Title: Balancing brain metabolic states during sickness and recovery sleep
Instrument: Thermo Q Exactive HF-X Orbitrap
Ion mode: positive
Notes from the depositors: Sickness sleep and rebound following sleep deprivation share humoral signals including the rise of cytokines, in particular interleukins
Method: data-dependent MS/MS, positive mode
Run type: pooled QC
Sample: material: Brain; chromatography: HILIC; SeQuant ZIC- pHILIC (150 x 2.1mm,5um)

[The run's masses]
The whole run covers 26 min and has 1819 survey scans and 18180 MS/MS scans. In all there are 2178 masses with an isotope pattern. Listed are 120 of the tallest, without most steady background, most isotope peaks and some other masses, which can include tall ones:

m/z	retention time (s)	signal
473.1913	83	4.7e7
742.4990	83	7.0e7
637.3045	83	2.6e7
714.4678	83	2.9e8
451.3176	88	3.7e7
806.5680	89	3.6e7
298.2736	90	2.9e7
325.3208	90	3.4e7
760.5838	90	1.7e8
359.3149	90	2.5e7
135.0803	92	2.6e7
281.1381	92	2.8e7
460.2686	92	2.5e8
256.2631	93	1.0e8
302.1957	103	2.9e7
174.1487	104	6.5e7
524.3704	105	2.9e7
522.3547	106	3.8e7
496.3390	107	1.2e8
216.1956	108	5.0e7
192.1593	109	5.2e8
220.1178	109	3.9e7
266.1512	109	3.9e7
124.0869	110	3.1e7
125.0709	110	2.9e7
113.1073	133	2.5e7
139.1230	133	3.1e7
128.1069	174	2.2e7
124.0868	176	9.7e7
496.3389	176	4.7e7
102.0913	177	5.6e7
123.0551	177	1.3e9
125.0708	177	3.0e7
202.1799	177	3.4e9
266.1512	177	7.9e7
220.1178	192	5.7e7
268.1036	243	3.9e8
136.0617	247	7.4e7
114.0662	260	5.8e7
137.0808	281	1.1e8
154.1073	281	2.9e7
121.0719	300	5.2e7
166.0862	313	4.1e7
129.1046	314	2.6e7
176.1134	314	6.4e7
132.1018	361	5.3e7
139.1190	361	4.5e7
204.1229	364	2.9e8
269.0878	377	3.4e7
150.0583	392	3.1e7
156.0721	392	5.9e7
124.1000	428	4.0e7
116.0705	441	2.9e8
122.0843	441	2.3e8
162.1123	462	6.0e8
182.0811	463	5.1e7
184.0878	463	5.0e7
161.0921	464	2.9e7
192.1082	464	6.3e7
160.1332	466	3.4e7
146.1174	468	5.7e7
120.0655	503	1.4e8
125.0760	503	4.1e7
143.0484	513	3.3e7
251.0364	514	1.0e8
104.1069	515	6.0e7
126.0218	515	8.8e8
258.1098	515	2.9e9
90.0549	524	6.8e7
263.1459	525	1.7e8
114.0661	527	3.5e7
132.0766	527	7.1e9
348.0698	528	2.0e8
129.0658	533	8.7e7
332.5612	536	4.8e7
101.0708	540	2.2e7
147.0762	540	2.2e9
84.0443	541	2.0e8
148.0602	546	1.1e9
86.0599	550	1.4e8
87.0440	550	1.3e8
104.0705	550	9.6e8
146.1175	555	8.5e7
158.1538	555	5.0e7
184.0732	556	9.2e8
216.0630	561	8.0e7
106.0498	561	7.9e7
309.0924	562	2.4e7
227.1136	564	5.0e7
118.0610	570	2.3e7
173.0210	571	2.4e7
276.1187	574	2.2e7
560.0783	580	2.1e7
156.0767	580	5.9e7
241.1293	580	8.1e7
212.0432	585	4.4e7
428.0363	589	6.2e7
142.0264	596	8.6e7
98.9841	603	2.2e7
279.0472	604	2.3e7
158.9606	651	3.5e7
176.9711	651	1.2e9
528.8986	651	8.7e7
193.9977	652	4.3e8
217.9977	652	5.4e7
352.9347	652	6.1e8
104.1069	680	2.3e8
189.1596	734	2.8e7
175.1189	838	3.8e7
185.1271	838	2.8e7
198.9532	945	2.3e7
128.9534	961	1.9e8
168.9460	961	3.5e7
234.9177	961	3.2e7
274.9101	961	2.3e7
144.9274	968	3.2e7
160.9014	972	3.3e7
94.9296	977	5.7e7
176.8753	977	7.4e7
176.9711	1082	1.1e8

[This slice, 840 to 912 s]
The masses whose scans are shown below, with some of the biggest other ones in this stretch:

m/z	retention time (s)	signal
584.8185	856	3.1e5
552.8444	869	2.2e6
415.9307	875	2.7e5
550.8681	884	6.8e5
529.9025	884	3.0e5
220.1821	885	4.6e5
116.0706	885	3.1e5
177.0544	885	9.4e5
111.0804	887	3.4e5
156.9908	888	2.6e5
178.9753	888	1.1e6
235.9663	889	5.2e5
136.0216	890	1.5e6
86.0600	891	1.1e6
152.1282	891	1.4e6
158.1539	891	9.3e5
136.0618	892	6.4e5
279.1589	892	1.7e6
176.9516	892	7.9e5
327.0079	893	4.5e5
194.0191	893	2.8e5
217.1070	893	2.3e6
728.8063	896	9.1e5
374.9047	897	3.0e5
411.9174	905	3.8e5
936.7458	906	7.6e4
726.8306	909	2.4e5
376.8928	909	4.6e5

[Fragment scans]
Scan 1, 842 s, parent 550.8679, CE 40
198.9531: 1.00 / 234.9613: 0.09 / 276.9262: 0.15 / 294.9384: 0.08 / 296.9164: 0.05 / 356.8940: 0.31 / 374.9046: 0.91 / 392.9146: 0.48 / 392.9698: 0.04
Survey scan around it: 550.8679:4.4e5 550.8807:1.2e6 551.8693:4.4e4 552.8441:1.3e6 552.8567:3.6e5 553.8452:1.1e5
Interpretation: Likely inorganic or metal-containing ion. The spectrum may be mixed.

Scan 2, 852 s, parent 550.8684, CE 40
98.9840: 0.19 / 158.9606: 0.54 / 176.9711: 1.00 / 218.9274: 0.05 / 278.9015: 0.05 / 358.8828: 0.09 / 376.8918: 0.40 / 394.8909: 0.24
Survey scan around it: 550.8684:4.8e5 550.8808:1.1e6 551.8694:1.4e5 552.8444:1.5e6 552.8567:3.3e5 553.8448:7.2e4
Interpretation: Likely inorganic or metal-containing ion. The spectrum may be mixed.

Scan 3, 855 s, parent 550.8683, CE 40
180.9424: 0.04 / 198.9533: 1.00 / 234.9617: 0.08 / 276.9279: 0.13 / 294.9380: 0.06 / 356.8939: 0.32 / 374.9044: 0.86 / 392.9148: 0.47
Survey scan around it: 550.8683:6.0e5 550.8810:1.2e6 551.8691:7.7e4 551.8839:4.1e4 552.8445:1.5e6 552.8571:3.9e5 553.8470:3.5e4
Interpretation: Likely inorganic or metal-containing ion. The spectrum may be mixed.

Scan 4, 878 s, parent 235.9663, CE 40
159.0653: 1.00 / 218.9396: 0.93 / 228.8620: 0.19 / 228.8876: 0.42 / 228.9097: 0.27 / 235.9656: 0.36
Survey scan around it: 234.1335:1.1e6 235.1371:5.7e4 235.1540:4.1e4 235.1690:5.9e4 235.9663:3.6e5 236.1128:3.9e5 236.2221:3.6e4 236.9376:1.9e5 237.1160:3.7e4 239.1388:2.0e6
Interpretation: Likely inorganic or metal-containing ion. The spectrum may be mixed.

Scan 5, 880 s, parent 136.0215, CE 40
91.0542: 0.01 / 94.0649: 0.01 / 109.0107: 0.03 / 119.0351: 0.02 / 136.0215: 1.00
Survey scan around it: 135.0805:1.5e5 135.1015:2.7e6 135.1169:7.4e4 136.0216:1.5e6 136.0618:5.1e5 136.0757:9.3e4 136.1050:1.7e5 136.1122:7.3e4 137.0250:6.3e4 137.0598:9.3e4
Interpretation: Ion formula probably C7H6NS+.

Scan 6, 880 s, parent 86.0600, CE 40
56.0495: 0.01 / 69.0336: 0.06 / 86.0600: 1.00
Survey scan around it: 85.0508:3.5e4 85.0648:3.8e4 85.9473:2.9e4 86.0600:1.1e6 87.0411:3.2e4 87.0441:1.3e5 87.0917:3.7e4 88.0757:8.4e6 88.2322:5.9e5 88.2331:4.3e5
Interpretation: Likely formula C4H7NO ([M+H]+, ion C4H8NO+).
Peak formulas, by exact mass: m/z 86.0600 C4H8NO+ precursor; m/z 69.0336 C4H5O+ loss of NH3; m/z 56.0495 C3H6N+ loss of CH2O
Possible structures (probability): 15% 2-Pyrrolidinone, OC1=NCCC1 as [M+H]+; 7% gamma-Aminobutyric acid, NCCCC(=O)O as [M+H-H2O]+; 78% other

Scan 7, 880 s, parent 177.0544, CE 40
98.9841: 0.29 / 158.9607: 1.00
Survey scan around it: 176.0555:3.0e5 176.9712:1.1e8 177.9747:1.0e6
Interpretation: Probably not a sample metabolite as such: calcium adduct ion, CaC4H13N2O3+. The spectrum may be mixed.

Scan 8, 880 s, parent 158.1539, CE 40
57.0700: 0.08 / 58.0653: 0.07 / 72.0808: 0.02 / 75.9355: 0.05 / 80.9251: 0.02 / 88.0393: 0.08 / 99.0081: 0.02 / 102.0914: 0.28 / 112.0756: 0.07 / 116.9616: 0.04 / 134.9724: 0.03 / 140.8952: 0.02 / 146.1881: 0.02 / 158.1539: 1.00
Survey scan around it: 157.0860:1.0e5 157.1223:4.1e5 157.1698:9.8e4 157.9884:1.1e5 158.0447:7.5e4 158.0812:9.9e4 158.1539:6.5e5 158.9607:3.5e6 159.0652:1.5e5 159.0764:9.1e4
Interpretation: Composition C9H20NO+; not identified further. A better scan would help confirm this.
Peak formulas, by exact mass: m/z 158.1539 C9H20NO+ precursor; m/z 102.0914 C5H12NO+ loss of C4H8; m/z 72.0808 C4H10N+ loss of C5H10O; m/z 58.0653 C3H8N+ loss of C6H12O; m/z 57.0700 C4H9+ loss of C5H11NO

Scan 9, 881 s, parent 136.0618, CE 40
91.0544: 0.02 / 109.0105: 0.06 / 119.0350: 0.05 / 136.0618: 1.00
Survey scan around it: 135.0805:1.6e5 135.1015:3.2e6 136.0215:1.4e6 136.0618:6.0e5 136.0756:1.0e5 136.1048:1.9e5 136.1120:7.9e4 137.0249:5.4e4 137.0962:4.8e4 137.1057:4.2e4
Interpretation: Composition C5H6N5+; not identified further. The spectrum may be mixed.

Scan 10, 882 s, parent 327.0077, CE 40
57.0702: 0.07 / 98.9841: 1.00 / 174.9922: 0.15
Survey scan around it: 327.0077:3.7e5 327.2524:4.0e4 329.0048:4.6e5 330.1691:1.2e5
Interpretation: Ion formula probably C9H19Cl3O4P+. Class: Organic phosphoric acids and derivatives.
Peak formulas, by exact mass: m/z 57.0702 C4H9+

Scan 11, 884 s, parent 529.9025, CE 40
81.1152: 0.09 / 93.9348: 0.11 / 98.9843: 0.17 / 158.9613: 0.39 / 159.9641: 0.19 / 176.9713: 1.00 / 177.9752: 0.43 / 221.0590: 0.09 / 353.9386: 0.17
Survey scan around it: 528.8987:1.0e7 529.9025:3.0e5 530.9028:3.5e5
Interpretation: Likely inorganic or metal-containing ion.

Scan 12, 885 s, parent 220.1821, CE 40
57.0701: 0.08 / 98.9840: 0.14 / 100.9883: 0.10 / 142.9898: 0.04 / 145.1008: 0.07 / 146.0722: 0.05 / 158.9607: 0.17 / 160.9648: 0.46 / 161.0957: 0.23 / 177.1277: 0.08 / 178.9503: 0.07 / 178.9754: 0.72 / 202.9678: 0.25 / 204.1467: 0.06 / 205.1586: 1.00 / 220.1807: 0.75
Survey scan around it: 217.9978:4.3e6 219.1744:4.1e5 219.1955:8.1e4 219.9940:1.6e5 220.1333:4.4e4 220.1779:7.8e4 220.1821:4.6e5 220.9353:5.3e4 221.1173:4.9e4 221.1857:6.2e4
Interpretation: Low-mass fragments fit 145.1008 C11H13+, 57.0701 C4H9+.

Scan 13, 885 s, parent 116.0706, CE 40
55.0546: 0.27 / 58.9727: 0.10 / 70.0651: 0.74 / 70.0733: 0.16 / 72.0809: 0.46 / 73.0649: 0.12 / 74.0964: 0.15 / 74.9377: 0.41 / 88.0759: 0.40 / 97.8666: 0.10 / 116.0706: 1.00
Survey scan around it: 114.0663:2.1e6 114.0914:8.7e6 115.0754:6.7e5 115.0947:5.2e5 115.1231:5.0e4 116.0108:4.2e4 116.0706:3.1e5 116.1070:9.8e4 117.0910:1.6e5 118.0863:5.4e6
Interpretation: Likely formula C5H9NO2 ([M+H]+, ion C5H10NO2+).
Peak formulas, by exact mass: m/z 116.0706 C5H10NO2+ precursor; m/z 88.0759 C4H10NO+ loss of CO; m/z 73.0649 C4H9O+ loss of HNCO; m/z 72.0809 C4H10N+ loss of CO2; m/z 70.0651 C4H8N+ loss of CH2O2; m/z 55.0546 C4H7+ loss of CH3NO2
Possible structures for C5H9NO2 [M+H]+ (probability): 35% Proline, O=C(O)C1CCCN1; 65% other

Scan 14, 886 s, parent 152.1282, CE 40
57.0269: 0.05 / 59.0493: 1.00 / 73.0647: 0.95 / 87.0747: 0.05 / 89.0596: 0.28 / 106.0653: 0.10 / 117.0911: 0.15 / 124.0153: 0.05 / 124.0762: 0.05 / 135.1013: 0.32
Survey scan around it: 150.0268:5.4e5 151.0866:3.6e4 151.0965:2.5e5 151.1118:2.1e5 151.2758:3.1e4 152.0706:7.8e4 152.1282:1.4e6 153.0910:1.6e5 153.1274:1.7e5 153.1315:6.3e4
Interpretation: Tentatively 2-(2-Ethoxyethoxy)ethanol, CCOCCOCCO (C6H14O3, [M+NH4]+). Class: Organooxygen compounds.
Peak formulas, by exact mass: m/z 135.1013 C6H15O3+ loss of NH3; m/z 117.0911 C6H13O2+ loss of H2O + NH3; m/z 89.0596 C4H9O2+; m/z 73.0647 C4H9O+; m/z 59.0493 C3H7O+
Possible structures for C6H14O3 [M+NH4]+ (probability): 67% 2-(2-Ethoxyethoxy)ethanol, CCOCCOCCO; 33% other

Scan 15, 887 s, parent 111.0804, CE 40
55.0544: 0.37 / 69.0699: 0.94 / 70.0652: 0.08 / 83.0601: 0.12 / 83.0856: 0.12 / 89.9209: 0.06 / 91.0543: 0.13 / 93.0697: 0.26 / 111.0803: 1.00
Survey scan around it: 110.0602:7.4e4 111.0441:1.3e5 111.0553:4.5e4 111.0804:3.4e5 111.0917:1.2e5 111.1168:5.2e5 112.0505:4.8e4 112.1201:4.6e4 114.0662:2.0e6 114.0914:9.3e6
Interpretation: Composition C7H11O+; not identified further.
Peak formulas, by exact mass: m/z 111.0803 C7H11O+ precursor; m/z 93.0697 C7H9+ loss of H2O; m/z 83.0856 C6H11+ loss of CO; m/z 69.0699 C5H9+ loss of C2H2O; m/z 55.0544 C4H7+ loss of C3H4O

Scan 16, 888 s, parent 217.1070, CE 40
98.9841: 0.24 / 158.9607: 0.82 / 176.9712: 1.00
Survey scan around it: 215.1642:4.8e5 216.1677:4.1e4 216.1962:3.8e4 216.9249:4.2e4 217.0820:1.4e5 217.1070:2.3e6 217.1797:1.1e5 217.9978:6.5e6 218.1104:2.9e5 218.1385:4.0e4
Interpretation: Likely inorganic or metal-containing ion.

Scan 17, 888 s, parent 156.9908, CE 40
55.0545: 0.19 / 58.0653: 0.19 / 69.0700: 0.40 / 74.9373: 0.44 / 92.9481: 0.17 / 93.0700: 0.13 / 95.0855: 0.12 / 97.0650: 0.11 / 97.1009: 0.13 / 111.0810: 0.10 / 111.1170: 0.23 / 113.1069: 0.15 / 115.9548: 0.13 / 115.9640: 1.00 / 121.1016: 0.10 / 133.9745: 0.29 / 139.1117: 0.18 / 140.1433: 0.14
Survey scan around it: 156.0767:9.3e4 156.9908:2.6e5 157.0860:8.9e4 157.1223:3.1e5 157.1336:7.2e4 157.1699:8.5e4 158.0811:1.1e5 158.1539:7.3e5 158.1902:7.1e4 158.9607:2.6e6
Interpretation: Ion formula probably C5H2KN4+. This ion alone may not settle the call. Some main peaks are unassigned, so the spectrum may be mixed. The spectrum may be mixed.

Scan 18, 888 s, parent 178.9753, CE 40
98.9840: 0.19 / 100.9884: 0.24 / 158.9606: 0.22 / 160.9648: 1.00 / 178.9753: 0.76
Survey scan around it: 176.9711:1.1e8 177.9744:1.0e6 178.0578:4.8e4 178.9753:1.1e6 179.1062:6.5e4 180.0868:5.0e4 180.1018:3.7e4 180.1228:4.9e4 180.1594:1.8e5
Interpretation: Likely inorganic or metal-containing ion.

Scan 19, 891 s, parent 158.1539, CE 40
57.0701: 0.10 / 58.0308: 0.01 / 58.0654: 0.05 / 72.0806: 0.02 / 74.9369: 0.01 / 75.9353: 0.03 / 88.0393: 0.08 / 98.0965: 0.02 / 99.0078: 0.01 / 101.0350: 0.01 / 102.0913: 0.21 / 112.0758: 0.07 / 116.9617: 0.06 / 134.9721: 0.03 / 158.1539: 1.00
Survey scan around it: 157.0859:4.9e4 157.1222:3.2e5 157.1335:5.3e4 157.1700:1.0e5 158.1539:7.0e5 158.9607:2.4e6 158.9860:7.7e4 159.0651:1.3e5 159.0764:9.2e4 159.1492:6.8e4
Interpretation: Likely formula C9H19NO ([M+H]+, ion C9H20NO+).
Peak formulas, by exact mass: m/z 158.1539 C9H20NO+ precursor; m/z 102.0913 C5H12NO+ loss of C4H8; m/z 98.0965 C6H12N+ loss of C3H8O; m/z 72.0806 C4H10N+ loss of C5H10O; m/z 58.0654 C3H8N+ loss of C6H12O; m/z 57.0701 C4H9+ loss of C5H11NO
Possible structures for C9H19NO [M+H]+ (probability): 11% N,N-dibutylformamide, CCCCN(C=O)CCCC; 89% other

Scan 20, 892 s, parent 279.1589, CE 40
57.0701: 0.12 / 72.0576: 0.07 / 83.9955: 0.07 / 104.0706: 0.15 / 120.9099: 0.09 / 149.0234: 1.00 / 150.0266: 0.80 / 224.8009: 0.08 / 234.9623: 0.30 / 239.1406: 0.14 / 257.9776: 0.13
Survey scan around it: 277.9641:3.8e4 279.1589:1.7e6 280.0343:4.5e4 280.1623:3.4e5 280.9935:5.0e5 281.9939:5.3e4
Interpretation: Tentatively Dibutyl phthalate, CCCCOC(=O)c1ccccc1C(=O)OCCCC or a related isomer (C16H22O4, [M+H]+). Some main peaks are unassigned, so the spectrum may be mixed.

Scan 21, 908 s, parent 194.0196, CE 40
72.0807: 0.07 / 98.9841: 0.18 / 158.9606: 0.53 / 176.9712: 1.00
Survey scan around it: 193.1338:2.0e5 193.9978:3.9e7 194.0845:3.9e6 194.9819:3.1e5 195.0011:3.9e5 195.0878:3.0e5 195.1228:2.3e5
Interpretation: Likely inorganic or metal-containing ion. The spectrum may be mixed.

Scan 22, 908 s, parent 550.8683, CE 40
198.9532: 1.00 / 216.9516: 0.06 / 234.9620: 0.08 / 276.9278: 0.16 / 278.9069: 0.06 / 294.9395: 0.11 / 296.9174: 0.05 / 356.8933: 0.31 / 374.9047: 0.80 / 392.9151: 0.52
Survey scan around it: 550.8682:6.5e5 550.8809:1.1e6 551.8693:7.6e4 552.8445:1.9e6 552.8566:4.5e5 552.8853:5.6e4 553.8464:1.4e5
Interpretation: Likely inorganic or metal-containing ion. The spectrum may be mixed.

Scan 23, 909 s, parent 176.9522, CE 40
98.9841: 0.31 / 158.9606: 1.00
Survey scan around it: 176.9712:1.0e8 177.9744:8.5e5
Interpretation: Likely inorganic or metal-containing ion. The spectrum may be mixed.

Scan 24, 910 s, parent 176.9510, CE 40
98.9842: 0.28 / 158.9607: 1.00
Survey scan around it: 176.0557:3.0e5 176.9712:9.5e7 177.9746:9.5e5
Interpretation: Likely inorganic or metal-containing ion. The spectrum may be mixed.

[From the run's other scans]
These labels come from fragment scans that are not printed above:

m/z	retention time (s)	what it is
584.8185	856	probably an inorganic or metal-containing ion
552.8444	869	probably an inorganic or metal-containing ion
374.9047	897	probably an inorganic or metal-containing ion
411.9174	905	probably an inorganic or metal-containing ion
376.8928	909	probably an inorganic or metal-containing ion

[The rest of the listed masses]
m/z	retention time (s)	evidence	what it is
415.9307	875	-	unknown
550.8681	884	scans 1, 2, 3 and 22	probably an inorganic or metal-containing ion
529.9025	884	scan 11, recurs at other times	probably an inorganic or metal-containing ion (perhaps background, or a peak's tail)
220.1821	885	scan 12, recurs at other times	unknown (perhaps background, or a peak's tail)
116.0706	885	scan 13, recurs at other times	probably C5H9NO2 [M+H]+ (perhaps background, or a peak's tail)
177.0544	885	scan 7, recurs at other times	probably a calcium adduct ion (perhaps background, or a peak's tail)
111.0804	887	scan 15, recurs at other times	C7H11O+ (perhaps background, or a peak's tail)
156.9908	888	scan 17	tentatively C5H2KN4+ (the spectrum may be mixed)
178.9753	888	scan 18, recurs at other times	probably an inorganic or metal-containing ion (perhaps background, or a peak's tail)
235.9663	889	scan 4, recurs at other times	probably an inorganic or metal-containing ion (perhaps background, or a peak's tail)
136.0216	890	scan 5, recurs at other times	tentatively C7H6NS+ (perhaps background, or a peak's tail)
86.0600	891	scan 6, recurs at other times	probably C4H7NO [M+H]+ (perhaps background, or a peak's tail)
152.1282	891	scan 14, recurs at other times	tentatively 2-(2-Ethoxyethoxy)ethanol, C6H14O3 [M+NH4]+, usually a lab contaminant (perhaps background, or a peak's tail)
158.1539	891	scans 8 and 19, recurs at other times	probably C9H19NO [M+H]+ (perhaps background, or a peak's tail)
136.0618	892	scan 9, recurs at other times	probably C5H6N5+ (the spectrum may be mixed) (perhaps background, or a peak's tail)
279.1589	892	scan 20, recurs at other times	tentatively Dibutyl phthalate or an isomer, C16H22O4 [M+H]+ (the spectrum may be mixed), usually a lab contaminant (perhaps background, or a peak's tail)
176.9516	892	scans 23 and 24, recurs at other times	probably an inorganic or metal-containing ion (perhaps background, or a peak's tail)
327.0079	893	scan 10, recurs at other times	tentatively C9H19Cl3O4P+ (perhaps background, or a peak's tail)
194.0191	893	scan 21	probably an inorganic or metal-containing ion
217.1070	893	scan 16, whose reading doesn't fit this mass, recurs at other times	unknown (perhaps background, or a peak's tail)
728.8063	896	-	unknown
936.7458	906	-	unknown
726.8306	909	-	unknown